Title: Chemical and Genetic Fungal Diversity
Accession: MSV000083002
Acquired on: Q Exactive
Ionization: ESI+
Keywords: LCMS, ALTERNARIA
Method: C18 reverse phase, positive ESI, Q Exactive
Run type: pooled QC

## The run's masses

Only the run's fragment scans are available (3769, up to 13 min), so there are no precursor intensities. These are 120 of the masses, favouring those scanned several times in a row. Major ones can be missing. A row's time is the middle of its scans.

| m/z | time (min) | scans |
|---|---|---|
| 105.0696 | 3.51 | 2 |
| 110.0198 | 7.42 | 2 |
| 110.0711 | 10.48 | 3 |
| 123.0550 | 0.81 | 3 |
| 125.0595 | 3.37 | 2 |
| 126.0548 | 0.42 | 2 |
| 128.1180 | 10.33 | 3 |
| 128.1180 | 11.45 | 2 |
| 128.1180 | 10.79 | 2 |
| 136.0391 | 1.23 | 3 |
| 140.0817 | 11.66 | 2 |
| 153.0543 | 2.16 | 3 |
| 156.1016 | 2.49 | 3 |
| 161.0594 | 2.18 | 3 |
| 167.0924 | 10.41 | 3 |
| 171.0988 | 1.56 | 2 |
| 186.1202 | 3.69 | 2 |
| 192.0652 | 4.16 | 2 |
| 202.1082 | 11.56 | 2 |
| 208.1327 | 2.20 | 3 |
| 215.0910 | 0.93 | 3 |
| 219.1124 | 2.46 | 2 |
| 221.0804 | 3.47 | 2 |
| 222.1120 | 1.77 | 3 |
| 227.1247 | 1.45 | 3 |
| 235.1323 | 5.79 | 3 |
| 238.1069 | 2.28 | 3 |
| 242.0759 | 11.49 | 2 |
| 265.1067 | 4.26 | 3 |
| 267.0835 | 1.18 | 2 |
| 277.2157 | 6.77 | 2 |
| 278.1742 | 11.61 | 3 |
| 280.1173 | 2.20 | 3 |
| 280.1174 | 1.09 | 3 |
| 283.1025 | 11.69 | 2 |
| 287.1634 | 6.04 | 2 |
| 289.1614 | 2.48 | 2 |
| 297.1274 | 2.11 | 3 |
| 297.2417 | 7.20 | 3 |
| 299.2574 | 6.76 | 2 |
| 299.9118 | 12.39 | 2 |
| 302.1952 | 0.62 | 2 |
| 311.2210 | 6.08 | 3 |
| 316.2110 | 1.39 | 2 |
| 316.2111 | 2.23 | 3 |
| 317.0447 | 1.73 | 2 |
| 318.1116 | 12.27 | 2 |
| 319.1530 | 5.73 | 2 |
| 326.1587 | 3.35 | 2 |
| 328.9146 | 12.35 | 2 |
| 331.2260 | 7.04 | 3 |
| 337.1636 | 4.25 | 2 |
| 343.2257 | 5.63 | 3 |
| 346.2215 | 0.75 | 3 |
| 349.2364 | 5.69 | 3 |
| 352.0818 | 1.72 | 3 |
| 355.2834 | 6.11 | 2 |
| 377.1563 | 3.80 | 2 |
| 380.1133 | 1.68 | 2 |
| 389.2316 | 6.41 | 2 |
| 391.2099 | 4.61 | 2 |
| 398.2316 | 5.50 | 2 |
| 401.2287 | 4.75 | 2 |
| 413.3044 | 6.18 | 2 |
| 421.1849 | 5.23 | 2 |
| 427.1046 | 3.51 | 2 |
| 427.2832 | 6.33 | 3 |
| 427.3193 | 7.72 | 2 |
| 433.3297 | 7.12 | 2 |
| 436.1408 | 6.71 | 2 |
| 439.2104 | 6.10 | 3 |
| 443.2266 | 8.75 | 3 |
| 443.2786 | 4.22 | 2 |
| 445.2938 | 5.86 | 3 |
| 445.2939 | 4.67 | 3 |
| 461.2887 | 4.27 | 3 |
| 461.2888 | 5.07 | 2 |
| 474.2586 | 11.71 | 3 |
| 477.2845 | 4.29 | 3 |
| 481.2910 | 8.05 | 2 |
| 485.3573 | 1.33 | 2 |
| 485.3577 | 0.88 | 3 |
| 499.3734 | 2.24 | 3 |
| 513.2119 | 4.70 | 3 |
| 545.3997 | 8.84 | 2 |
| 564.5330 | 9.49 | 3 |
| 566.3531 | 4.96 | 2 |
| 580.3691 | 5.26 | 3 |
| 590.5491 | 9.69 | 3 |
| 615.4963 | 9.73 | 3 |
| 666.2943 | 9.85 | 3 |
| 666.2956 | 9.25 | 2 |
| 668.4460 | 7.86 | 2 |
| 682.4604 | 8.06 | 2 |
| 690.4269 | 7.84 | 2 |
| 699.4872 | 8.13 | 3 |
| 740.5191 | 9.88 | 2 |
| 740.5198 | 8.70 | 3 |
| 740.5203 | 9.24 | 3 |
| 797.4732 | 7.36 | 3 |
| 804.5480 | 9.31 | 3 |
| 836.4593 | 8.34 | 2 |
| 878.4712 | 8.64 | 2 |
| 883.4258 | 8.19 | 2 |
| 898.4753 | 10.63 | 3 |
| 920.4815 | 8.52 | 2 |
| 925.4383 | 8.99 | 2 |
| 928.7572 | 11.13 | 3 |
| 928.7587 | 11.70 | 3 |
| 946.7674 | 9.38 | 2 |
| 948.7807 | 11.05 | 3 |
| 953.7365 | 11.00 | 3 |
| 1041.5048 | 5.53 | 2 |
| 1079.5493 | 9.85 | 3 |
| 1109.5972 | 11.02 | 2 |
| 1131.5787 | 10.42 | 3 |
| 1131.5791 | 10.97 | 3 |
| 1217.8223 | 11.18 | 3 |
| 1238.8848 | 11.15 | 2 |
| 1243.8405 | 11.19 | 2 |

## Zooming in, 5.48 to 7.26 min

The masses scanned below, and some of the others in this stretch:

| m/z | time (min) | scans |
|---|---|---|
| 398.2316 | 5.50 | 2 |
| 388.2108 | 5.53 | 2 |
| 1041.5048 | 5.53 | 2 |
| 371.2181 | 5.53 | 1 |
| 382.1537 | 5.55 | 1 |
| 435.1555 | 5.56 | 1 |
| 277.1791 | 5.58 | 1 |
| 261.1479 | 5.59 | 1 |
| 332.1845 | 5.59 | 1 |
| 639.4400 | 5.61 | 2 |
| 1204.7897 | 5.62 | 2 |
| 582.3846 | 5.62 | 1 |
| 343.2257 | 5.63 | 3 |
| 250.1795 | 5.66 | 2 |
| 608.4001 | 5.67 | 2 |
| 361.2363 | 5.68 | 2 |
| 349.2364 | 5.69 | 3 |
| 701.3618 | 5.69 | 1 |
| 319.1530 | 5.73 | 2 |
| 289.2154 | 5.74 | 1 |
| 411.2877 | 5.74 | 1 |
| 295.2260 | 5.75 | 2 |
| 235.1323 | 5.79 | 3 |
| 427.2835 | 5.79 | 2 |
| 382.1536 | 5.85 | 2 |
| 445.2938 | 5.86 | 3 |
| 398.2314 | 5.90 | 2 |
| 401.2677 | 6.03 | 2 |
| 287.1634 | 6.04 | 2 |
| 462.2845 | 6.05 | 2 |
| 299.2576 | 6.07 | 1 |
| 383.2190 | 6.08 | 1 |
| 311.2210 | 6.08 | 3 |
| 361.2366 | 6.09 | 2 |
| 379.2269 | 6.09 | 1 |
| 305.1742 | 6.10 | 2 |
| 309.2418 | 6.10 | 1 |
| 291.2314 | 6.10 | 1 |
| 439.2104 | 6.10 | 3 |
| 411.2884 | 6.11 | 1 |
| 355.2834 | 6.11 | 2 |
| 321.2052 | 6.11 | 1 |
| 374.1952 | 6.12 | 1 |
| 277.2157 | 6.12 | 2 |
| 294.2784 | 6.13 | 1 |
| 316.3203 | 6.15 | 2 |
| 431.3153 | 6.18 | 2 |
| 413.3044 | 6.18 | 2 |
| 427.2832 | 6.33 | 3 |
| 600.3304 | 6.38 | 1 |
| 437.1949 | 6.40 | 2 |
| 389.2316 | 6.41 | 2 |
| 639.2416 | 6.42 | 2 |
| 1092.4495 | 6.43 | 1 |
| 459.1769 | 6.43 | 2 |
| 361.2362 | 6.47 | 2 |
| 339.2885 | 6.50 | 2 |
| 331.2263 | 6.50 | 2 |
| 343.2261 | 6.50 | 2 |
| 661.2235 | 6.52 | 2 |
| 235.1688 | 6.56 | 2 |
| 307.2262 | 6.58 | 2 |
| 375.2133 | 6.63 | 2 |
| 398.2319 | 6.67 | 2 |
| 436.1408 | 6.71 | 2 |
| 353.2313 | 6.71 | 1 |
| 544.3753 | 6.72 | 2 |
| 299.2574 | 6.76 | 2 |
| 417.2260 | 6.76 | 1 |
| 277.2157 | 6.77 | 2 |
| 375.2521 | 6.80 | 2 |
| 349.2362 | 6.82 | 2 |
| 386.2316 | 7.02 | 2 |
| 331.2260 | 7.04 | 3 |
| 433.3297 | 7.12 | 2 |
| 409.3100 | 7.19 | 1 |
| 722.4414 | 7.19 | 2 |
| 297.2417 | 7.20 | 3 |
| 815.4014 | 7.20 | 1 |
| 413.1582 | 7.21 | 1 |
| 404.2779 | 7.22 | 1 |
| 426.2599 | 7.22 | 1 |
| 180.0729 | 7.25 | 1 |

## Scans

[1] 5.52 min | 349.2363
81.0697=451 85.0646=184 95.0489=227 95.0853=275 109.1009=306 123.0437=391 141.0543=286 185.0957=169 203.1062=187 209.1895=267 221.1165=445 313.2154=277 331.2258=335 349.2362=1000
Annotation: Ion formula C21H33O4+; adduct and structure open. Likely class: Prenol lipids.
Assigned peaks:
81.0697 = C6H9+
85.0646 = C5H9O+
95.0489 = C6H7O+
95.0853 = C7H11+
109.1009 = C8H13+
123.0437 = C7H7O2+
141.0543 = C7H9O3+
185.0957 = C13H13O+
203.1062 = C13H15O2+
209.1895 = C14H25O+
221.1165 = C13H17O3+
313.2154 = C21H29O2+ (2 H2O lost)
331.2258 = C21H31O3+ (H2O lost)
349.2362 = C21H33O4+ (precursor)

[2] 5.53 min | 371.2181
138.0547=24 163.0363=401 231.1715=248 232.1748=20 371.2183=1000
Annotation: C21H32NaO4+; most likely C21H32O4 as [M+Na]+. No structure assigned.
Assigned peaks:
163.0363 = C7H8NaO3+
231.1715 = C14H24NaO+
371.2183 = C21H32NaO4+ (precursor)
Possible structures for C21H32O4 [M+Na]+ (probability):
ACTG toxin B, CC(C)=CCC=C(C)C1CCC(C)(O)C1CC1=C(O)CCC(O)C1=O (0.06)
CC(C)=CCCC(C)C1(O)CCC2(C)OC3=C(CC21)C(=O)C(O)CC3 (0.06)
Tricycloalternarene I, CC(C)=CCCC(C)(O)C1CCC2(C)OC3=C(CC12)C(=O)C(O)CC3 (0.04)
none of these (0.84)

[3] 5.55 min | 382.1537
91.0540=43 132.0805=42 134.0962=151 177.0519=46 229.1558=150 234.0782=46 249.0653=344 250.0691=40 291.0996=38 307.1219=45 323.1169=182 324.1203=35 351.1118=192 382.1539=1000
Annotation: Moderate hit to Benzomalvin-A, CN1C(=O)c2ccccc2-n2c(nc3ccccc3c2=O)C1Cc1ccccc1; C24H19N3O2 as [M+H]+. The formula is firmer than the structure.
Assigned peaks:
134.0962 = C9H12N+
234.0782 = C15H10N2O+•
249.0653 = C15H9N2O2+
291.0996 = C17H13N3O2+•
307.1219 = C22H15N2+ (C2H5NO2 lost)
323.1169 = C22H15N2O+ (C2H5NO lost)
351.1118 = C23H15N2O2+ (CH5N lost)
382.1539 = C24H20N3O2+ (precursor)

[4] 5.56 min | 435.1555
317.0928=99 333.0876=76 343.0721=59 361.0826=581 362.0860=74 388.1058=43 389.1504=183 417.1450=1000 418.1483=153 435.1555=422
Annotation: C23H28ClO6+; most likely C23H27ClO6 as [M+H]+. No structure assigned.
Assigned peaks:
317.0928 = C18H18ClO3+
333.0876 = C18H18ClO4+
361.0826 = C19H18ClO5+ (C4H10O lost)
389.1504 = C22H26ClO4+ (CH2O2 lost)
417.1450 = C23H26ClO5+ (H2O lost)
435.1555 = C23H28ClO6+ (precursor)
Possible structures for C23H27ClO6 [M+H]+ (probability):
chaetomugilin D, CCC(C)C=CC1=CC2=C(Cl)C(=O)C3(C)OC4(O)C(C)C(C)OC(=O)C4C3C2=CO1 (0.08)
CCC(C)C=CC1=CC2=C(Cl)C(=O)C3OC4(O)C(C)C(C)OC(=O)C4(C)C3C2=CO1 (0.03)
none of these (0.89)

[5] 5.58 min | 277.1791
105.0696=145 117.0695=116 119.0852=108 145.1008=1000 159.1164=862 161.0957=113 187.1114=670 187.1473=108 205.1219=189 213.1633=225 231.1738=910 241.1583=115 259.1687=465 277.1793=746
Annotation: Ion formula C17H25O3+; adduct and structure open.
Assigned peaks:
105.0696 = C8H9+
117.0695 = C9H9+
119.0852 = C9H11+
145.1008 = C11H13+
159.1164 = C12H15+
161.0957 = C11H13O+
187.1114 = C13H15O+ (C4H10O2 lost)
187.1473 = C14H19+ (C3H6O3 lost)
205.1219 = C13H17O2+ (C4H8O lost)
213.1633 = C16H21+ (CH2O2 + H2O lost)
231.1738 = C16H23O+ (CH2O2 lost)
241.1583 = C17H21O+ (2 H2O lost)
259.1687 = C17H23O2+ (H2O lost)
277.1793 = C17H25O3+ (precursor)

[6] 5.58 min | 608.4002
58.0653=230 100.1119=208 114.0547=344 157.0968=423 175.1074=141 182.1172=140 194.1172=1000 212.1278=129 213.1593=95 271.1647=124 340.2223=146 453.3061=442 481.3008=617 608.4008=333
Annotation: C31H54N5O7+; most likely C31H53N5O7 as [M+H]+. No structure assigned. Likely class: Peptidomimetics.
Assigned peaks:
58.0653 = C3H8N+
100.1119 = C6H14N+
114.0547 = C5H8NO2+
157.0968 = C7H13N2O2+
175.1074 = C7H15N2O3+
182.1172 = C10H16NO2+
194.1172 = C11H16NO2+
212.1278 = C11H18NO3+
213.1593 = C11H21N2O2+
271.1647 = C13H23N2O4+
340.2223 = C17H30N3O4+
453.3061 = C23H41N4O5+
481.3008 = C24H41N4O6+
608.4008 = C31H54N5O7+ (precursor)
Possible structures for C31H53N5O7 [M+H]+ (probability):
CCC(C)C1NC(=O)C2CCCN2C(=O)C(C(C)CC)OC(=O)CCNC(=O)C(C)N(C)C(=O)C(C(C)CC)N(C)C1=O (0.07)
CCC(C)C1N=C(O)C2CCCN2C(=O)C(CC(C)C)OC(=O)CCN=C(O)C(C)N(C)C(=O)C(C(C)CC)N(C)C1=O (0.06)
none of these (0.87)

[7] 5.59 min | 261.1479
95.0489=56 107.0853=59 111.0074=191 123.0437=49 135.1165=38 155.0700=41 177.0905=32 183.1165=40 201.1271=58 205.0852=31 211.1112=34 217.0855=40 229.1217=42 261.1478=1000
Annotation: Ion formula C16H21O3+; adduct and structure open.
Assigned peaks:
95.0489 = C6H7O+
107.0853 = C8H11+
111.0074 = C5H3O3+
123.0437 = C7H7O2+
135.1165 = C10H15+
155.0700 = C8H11O3+
177.0905 = C11H13O2+ (C5H8O lost)
183.1165 = C14H15+ (C2H6O3 lost)
201.1271 = C14H17O+ (C2H4O2 lost)
205.0852 = C12H13O3+ (C4H8 lost)
211.1112 = C15H15O+
217.0855 = C13H13O3+ (C3H8 lost)
229.1217 = C15H17O2+ (CH4O lost)
261.1478 = C16H21O3+ (precursor)

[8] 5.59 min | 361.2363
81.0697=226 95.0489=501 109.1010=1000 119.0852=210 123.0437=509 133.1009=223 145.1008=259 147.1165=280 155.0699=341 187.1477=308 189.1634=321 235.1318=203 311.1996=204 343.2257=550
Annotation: Ion formula C22H33O4+; adduct and structure open. Likely class: Prenol lipids.
Assigned peaks:
81.0697 = C6H9+
95.0489 = C6H7O+
109.1010 = C8H13+
119.0852 = C9H11+
123.0437 = C7H7O2+
133.1009 = C10H13+
145.1008 = C11H13+
147.1165 = C11H15+
155.0699 = C8H11O3+
187.1477 = C14H19+
189.1634 = C14H21+
235.1318 = C14H19O3+
311.1996 = C21H27O2+
343.2257 = C22H31O3+ (H2O lost)

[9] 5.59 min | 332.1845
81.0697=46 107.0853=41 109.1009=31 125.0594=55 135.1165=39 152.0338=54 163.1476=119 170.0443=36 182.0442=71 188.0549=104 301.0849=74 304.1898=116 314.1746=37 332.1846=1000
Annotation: Ion formula C19H26NO4+; adduct and structure open.
Assigned peaks:
81.0697 = C6H9+
107.0853 = C8H11+
109.1009 = C8H13+
125.0594 = C7H9O2+
135.1165 = C10H15+
152.0338 = C7H6NO3+
163.1476 = C12H19+
170.0443 = C7H8NO4+
182.0442 = C8H8NO4+
304.1898 = C18H26NO3+ (CO lost)
314.1746 = C19H24NO3+ (H2O lost)
332.1846 = C19H26NO4+ (precursor)

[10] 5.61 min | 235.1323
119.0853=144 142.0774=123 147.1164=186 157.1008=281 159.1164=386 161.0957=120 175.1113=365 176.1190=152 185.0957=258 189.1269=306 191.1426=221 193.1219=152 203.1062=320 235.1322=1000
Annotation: Ion formula C14H19O3+; adduct and structure open. Likely class: Pyrans.
Assigned peaks:
119.0853 = C9H11+
142.0774 = C11H10+•
147.1164 = C11H15+ (C3H4O3 lost)
157.1008 = C12H13+ (C2H6O3 lost)
159.1164 = C12H15+ (C2H4O3 lost)
161.0957 = C11H13O+ (C3H6O2 lost)
175.1113 = C12H15O+ (C2H4O2 lost)
176.1190 = C12H16O+•
185.0957 = C13H13O+
189.1269 = C13H17O+ (CH2O2 lost)
191.1426 = C13H19O+ (CO2 lost)
193.1219 = C12H17O2+ (C2H2O lost)
203.1062 = C13H15O2+ (CH4O lost)
235.1322 = C14H19O3+ (precursor)

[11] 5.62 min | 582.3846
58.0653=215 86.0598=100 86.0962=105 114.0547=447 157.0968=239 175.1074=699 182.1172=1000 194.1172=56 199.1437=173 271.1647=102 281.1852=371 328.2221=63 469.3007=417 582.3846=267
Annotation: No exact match. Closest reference: Destruxin B1, CCC(C)C1NC(=O)C2CCCCN2C(=O)C(CC(C)C)OC(=O)CCNC(=O)C(C)N(C)C(=O)C(C(C)C)N(C)C1=O ([M+H]+ 608.4018), shifted by -26.0157 (-C2H2). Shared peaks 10, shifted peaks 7. That gives C29H51N5O7 ([M+H]+). The scaffold is a hypothesis.
Assigned peaks:
58.0653 = C3H8N+
86.0598 = C4H8NO+
86.0962 = C5H12N+
114.0547 = C5H8NO2+
157.0968 = C7H13N2O2+
175.1074 = C7H15N2O3+
182.1172 = C10H16NO2+
199.1437 = C10H19N2O2+
271.1647 = C13H23N2O4+
328.2221 = C16H30N3O4+
469.3007 = C23H41N4O6+
582.3846 = C29H52N5O7+ (precursor)

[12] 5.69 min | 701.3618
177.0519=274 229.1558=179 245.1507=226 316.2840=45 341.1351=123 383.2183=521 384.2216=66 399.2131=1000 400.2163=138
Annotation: Unassigned.

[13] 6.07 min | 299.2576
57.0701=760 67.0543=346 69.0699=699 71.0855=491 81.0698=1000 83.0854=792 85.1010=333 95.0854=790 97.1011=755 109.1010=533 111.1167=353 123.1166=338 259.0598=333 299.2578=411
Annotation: Ion formula C18H35O3+; adduct and structure open.
Assigned peaks:
57.0701 = C4H9+
67.0543 = C5H7+
69.0699 = C5H9+
71.0855 = C5H11+
81.0698 = C6H9+
83.0854 = C6H11+
85.1010 = C6H13+
95.0854 = C7H11+
97.1011 = C7H13+
109.1010 = C8H13+
111.1167 = C8H15+
123.1166 = C9H15+
299.2578 = C18H35O3+ (precursor)

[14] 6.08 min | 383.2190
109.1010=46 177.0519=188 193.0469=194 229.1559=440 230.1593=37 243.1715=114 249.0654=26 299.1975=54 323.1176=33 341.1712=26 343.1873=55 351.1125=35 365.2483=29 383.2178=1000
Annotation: C22H32NaO4+; most likely C22H32O4 as [M+Na]+. No structure assigned.
Assigned peaks:
109.1010 = C8H13+
177.0519 = C8H10NaO3+
193.0469 = C8H10NaO4+
229.1559 = C14H22NaO+
243.1715 = C15H24NaO+
299.1975 = C18H28NaO2+ (C4H4O2 lost)
341.1712 = C19H26NaO4+ (C3H6 lost)
343.1873 = C19H28NaO4+ (C3H4 lost)
383.2178 = C22H32NaO4+ (precursor)

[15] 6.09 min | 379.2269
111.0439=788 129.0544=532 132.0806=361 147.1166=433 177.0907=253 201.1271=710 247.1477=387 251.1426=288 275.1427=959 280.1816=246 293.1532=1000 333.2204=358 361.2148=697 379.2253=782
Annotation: Ion formula C25H31O3+; adduct and structure open.
Assigned peaks:
111.0439 = C6H7O2+
129.0544 = C6H9O3+
147.1166 = C11H15+
177.0907 = C11H13O2+
201.1271 = C14H17O+
247.1477 = C19H19+
251.1426 = C18H19O+
275.1427 = C20H19O+
280.1816 = C20H24O+•
293.1532 = C20H21O2+ (C5H10O lost)
333.2204 = C24H29O+ (CH2O2 lost)
361.2148 = C25H29O2+ (H2O lost)
379.2253 = C25H31O3+ (precursor)

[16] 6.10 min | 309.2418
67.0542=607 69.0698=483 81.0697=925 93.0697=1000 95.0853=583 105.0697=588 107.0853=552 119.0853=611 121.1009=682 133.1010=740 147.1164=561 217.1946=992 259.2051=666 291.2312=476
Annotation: Ion formula C19H33O3+; adduct and structure open.
Assigned peaks:
67.0542 = C5H7+
69.0698 = C5H9+
81.0697 = C6H9+
93.0697 = C7H9+
95.0853 = C7H11+
105.0697 = C8H9+
107.0853 = C8H11+
119.0853 = C9H11+
121.1009 = C9H13+
133.1010 = C10H13+
147.1164 = C11H15+
217.1946 = C16H25+ (C3H8O3 lost)
259.2051 = C18H27O+
291.2312 = C19H31O2+ (H2O lost)

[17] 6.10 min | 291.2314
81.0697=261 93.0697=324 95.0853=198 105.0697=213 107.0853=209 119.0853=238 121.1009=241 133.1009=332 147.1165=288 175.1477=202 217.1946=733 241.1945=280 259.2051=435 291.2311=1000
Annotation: Ion formula C19H31O2+; adduct and structure open.
Assigned peaks:
81.0697 = C6H9+
93.0697 = C7H9+
95.0853 = C7H11+
105.0697 = C8H9+
107.0853 = C8H11+
119.0853 = C9H11+
121.1009 = C9H13+
133.1009 = C10H13+
147.1165 = C11H15+
175.1477 = C13H19+
217.1946 = C16H25+ (C3H6O2 lost)
241.1945 = C18H25+
259.2051 = C18H27O+ (CH4O lost)
291.2311 = C19H31O2+ (precursor)

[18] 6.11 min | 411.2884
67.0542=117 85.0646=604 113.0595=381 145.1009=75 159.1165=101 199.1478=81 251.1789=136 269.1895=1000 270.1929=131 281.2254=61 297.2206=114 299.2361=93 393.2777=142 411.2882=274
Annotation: Ion formula C27H39O3+; adduct and structure open. Likely class: Steroids and steroid derivatives.
Assigned peaks:
67.0542 = C5H7+
85.0646 = C5H9O+
113.0595 = C6H9O2+
145.1009 = C11H13+
159.1165 = C12H15+
199.1478 = C15H19+
251.1789 = C19H23+
269.1895 = C19H25O+
281.2254 = C21H29+
297.2206 = C21H29O+
299.2361 = C21H31O+
393.2777 = C27H37O2+ (H2O lost)
411.2882 = C27H39O3+ (precursor)

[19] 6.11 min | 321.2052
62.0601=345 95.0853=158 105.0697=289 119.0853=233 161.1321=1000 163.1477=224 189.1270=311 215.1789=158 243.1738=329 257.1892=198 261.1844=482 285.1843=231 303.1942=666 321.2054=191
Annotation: C19H29O4+; most likely C19H28O4 as [M+H]+. No structure assigned.
Assigned peaks:
95.0853 = C7H11+
105.0697 = C8H9+
119.0853 = C9H11+
161.1321 = C12H17+
163.1477 = C12H19+
189.1270 = C13H17O+
215.1789 = C16H23+
243.1738 = C17H23O+ (C2H6O3 lost)
257.1892 = C18H25O+ (CH2O2 + H2O lost)
261.1844 = C17H25O2+ (C2H4O2 lost)
285.1843 = C19H25O2+ (2 H2O lost)
303.1942 = C19H27O3+ (H2O lost)
321.2054 = C19H29O4+ (precursor)

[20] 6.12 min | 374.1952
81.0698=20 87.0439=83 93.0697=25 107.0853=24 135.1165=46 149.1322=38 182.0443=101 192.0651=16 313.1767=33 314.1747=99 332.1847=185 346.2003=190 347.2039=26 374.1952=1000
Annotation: Ion formula C21H28NO5+; adduct and structure open.
Assigned peaks:
81.0698 = C6H9+
87.0439 = C4H7O2+
93.0697 = C7H9+
107.0853 = C8H11+
135.1165 = C10H15+
149.1322 = C11H17+
182.0443 = C8H8NO4+
192.0651 = C10H10NO3+
314.1747 = C19H24NO3+ (C2H4O2 lost)
332.1847 = C19H26NO4+ (C2H2O lost)
346.2003 = C20H28NO4+ (CO lost)
374.1952 = C21H28NO5+ (precursor)

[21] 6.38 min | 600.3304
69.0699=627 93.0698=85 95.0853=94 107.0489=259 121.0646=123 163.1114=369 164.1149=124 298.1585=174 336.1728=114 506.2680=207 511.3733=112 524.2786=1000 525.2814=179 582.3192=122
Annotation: C37H46NO6+; most likely C37H45NO6 as [M+H]+. No structure assigned.
Assigned peaks:
69.0699 = C5H9+
93.0698 = C7H9+
95.0853 = C7H11+
107.0489 = C7H7O+
121.0646 = C8H9O+
163.1114 = C11H15O+
298.1585 = C22H20N+
336.1728 = C25H22N+
506.2680 = C34H36NO3+
524.2786 = C34H38NO4+ (C3H8O2 lost)
582.3192 = C37H44NO5+ (H2O lost)

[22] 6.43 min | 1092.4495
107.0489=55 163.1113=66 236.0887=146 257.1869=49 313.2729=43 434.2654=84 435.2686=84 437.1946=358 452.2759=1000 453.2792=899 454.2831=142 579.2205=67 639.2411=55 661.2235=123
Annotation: Fragments with one fitting formula: 163.1113 C11H15O+, 107.0489 C7H7O+.

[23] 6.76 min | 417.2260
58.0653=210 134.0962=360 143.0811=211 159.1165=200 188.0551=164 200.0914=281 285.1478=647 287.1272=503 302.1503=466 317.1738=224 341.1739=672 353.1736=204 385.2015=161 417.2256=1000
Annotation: C24H33O6+; most likely C24H32O6 as [M+H]+. No structure assigned.
Assigned peaks:
159.1165 = C12H15+
285.1478 = C18H21O3+
287.1272 = C17H19O4+
302.1503 = C18H22O4+•
317.1738 = C19H25O4+
341.1739 = C21H25O4+ (C3H8O2 lost)
353.1736 = C22H25O4+
385.2015 = C23H29O5+ (CH4O lost)
417.2256 = C24H33O6+ (precursor)

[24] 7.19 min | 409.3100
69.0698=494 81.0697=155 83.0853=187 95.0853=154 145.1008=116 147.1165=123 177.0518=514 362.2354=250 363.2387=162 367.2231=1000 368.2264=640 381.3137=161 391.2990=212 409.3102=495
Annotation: Ion formula probably C28H41O2+. Much of the strong signal is not assigned to this ion.

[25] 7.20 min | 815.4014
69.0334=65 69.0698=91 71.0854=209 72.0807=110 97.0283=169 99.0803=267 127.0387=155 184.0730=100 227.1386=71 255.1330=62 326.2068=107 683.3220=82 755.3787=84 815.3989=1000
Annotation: Precursor loses C2H4O2 to 755.3787. Fragments with one fitting formula: 127.0387 C6H7O3+, 99.0803 C6H11O+, 97.0283 C5H5O2+, 72.0807 C4H10N+, 71.0854 C5H11+, 69.0698 C5H9+, 69.0334 C4H5O+.

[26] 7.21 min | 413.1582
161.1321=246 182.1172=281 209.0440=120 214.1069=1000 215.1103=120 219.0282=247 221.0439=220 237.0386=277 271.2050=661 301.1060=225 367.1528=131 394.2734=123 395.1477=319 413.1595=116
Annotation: Ion formula probably C23H25O7+. Another ion of the same compound would help confirm this.

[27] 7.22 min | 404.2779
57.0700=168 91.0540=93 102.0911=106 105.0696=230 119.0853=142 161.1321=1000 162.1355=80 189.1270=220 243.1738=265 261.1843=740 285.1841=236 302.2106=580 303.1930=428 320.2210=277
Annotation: Ion formula probably C24H38NO4+. Another ion of the same compound would help confirm this.
Assigned peaks:
57.0700 = C4H9+
91.0540 = C7H7+
102.0911 = C5H12NO+
105.0696 = C8H9+
119.0853 = C9H11+
161.1321 = C12H17+
189.1270 = C13H17O+
243.1738 = C17H23O+
261.1843 = C17H25O2+
285.1841 = C19H25O2+
302.2106 = C19H28NO2+
320.2210 = C19H30NO3+ (C5H8O lost)

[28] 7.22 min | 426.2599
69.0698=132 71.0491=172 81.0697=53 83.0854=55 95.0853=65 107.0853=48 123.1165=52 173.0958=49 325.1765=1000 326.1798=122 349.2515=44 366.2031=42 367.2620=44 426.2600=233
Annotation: Fragments with one fitting formula: 123.1165 C9H15+, 95.0853 C7H11+, 83.0854 C6H11+, 81.0697 C6H9+, 71.0491 C4H7O+, 69.0698 C5H9+. Formula candidates: C19H41NO7P+ 0.30.

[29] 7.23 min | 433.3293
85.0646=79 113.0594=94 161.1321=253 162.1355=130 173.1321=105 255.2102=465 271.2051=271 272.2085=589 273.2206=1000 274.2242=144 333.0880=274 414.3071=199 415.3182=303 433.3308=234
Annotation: Tentatively Barbourgenin, CC1C2C(CC3C4CCC5CC(O)CCC5(C)C4CCC32C)OC12CCC(CO)CO2 or a related isomer (C27H44O4, [M+H]+).
Assigned peaks:
85.0646 = C5H9O+
113.0594 = C6H9O2+
161.1321 = C12H17+
173.1321 = C13H17+
255.2102 = C19H27+
271.2051 = C19H27O+
273.2206 = C19H29O+
415.3182 = C27H43O3+ (H2O lost)
433.3308 = C27H45O4+ (precursor)

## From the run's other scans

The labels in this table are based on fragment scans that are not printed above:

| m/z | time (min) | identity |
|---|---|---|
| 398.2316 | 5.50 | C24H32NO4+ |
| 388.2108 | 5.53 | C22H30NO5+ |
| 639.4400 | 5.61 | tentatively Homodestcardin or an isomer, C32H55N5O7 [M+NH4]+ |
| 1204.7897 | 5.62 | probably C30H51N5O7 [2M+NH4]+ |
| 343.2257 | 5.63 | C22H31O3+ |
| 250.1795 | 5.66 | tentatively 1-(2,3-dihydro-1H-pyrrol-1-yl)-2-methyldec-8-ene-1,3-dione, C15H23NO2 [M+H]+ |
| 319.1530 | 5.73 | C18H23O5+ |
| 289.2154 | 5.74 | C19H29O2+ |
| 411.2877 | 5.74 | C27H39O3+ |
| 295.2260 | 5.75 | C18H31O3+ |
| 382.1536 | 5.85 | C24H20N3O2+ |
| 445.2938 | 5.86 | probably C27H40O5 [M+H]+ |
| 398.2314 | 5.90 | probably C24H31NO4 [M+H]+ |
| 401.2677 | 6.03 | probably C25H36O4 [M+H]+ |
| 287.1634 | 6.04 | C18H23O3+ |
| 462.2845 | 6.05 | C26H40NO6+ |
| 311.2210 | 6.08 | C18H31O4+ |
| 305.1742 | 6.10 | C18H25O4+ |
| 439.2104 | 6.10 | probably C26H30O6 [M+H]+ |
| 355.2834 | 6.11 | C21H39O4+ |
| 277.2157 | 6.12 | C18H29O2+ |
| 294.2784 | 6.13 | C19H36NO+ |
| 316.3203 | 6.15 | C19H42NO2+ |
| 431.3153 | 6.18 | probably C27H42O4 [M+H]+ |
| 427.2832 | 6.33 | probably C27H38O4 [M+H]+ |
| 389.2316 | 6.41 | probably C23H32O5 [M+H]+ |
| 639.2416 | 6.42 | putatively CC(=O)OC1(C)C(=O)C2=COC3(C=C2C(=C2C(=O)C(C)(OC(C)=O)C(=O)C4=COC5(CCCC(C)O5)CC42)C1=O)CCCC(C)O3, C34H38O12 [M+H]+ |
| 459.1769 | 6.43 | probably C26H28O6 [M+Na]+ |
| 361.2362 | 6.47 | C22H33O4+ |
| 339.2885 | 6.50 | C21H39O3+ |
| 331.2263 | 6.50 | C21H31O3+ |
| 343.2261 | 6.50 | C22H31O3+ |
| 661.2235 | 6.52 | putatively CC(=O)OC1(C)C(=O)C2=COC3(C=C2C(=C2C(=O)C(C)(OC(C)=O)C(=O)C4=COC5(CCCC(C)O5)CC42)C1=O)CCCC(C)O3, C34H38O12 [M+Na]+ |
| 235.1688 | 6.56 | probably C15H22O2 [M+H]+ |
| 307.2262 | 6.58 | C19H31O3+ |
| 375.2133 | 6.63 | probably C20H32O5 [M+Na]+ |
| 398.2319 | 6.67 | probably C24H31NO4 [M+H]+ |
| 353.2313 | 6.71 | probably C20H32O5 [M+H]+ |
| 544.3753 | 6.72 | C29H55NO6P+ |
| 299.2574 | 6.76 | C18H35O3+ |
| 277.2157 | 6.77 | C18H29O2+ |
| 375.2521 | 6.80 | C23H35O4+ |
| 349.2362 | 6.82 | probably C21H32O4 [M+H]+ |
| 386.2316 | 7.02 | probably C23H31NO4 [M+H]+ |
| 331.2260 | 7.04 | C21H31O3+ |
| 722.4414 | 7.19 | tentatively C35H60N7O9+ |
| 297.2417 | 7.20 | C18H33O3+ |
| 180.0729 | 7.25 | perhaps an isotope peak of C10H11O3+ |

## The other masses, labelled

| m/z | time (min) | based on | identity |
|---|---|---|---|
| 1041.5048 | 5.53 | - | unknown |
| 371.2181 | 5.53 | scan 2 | probably C21H32O4 [M+Na]+ |
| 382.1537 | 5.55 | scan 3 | tentatively Benzomalvin-A or an isomer, C24H19N3O2 [M+H]+ |
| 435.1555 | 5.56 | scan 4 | probably C23H27ClO6 [M+H]+ |
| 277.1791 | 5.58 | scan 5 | C17H25O3+ |
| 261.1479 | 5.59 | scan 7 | C16H21O3+ |
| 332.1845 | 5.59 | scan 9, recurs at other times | C19H26NO4+ (perhaps background, or a peak's tail) |
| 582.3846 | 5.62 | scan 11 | probably C29H51N5O7 [M+H]+ |
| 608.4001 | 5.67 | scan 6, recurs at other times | probably C31H53N5O7 [M+H]+ (perhaps background, or a peak's tail) |
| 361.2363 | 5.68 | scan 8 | C22H33O4+ |
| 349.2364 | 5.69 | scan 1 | C21H33O4+ |
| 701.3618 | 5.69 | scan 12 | unknown |
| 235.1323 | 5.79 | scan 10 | C14H19O3+ |
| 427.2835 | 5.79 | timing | probably [M+H-H2O]+ of the molecule that gives 445.2938 (C27H40O5) |
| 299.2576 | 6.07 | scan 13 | C18H35O3+ |
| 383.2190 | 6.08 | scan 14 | probably C22H32O4 [M+Na]+ |
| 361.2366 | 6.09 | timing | probably [M+H]+ of the molecule that gives 383.2190 (C22H32O4) |
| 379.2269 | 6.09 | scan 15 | C25H31O3+ |
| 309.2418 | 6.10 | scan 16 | C19H33O3+ |
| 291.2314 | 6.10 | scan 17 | C19H31O2+ |
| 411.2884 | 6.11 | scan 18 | C27H39O3+ |
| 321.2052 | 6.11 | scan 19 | probably C19H28O4 [M+H]+ |
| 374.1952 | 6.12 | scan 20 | C21H28NO5+ |
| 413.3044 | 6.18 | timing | probably [M+H-H2O]+ of the molecule that gives 431.3153 (C27H42O4) |
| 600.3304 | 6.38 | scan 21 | probably C37H45NO6 [M+H]+ |
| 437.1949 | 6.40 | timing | probably [M+H]+ of the molecule that gives 459.1769 (C26H28O6) |
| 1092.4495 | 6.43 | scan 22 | unknown |
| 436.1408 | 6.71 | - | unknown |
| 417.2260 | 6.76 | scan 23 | probably C24H32O6 [M+H]+ |
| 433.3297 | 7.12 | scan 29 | tentatively Barbourgenin or an isomer, C27H44O4 [M+H]+ |
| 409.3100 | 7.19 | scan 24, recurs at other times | tentatively C28H41O2+ (the spectrum may be mixed) (perhaps background, or a peak's tail) |
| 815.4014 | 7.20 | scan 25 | unknown |
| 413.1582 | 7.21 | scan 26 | tentatively C23H25O7+ |
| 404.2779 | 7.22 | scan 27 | tentatively C24H38NO4+ |
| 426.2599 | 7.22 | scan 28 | unknown |

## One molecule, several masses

- At 5.86 min, 2 masses probably come from one molecule, C27H40O5: 445.2938 [M+H]+ and 427.2835 [M+H-H2O]+.
- At 6.08 min, 2 masses probably come from one molecule, C22H32O4: 383.2190 [M+Na]+ and 361.2366 [M+H]+.
- At 6.18 min, 2 masses probably come from one molecule, C27H42O4: 431.3153 [M+H]+ and 413.3044 [M+H-H2O]+.
- At 6.43 min, 2 masses probably come from one molecule, C26H28O6: 459.1769 [M+Na]+ and 437.1949 [M+H]+.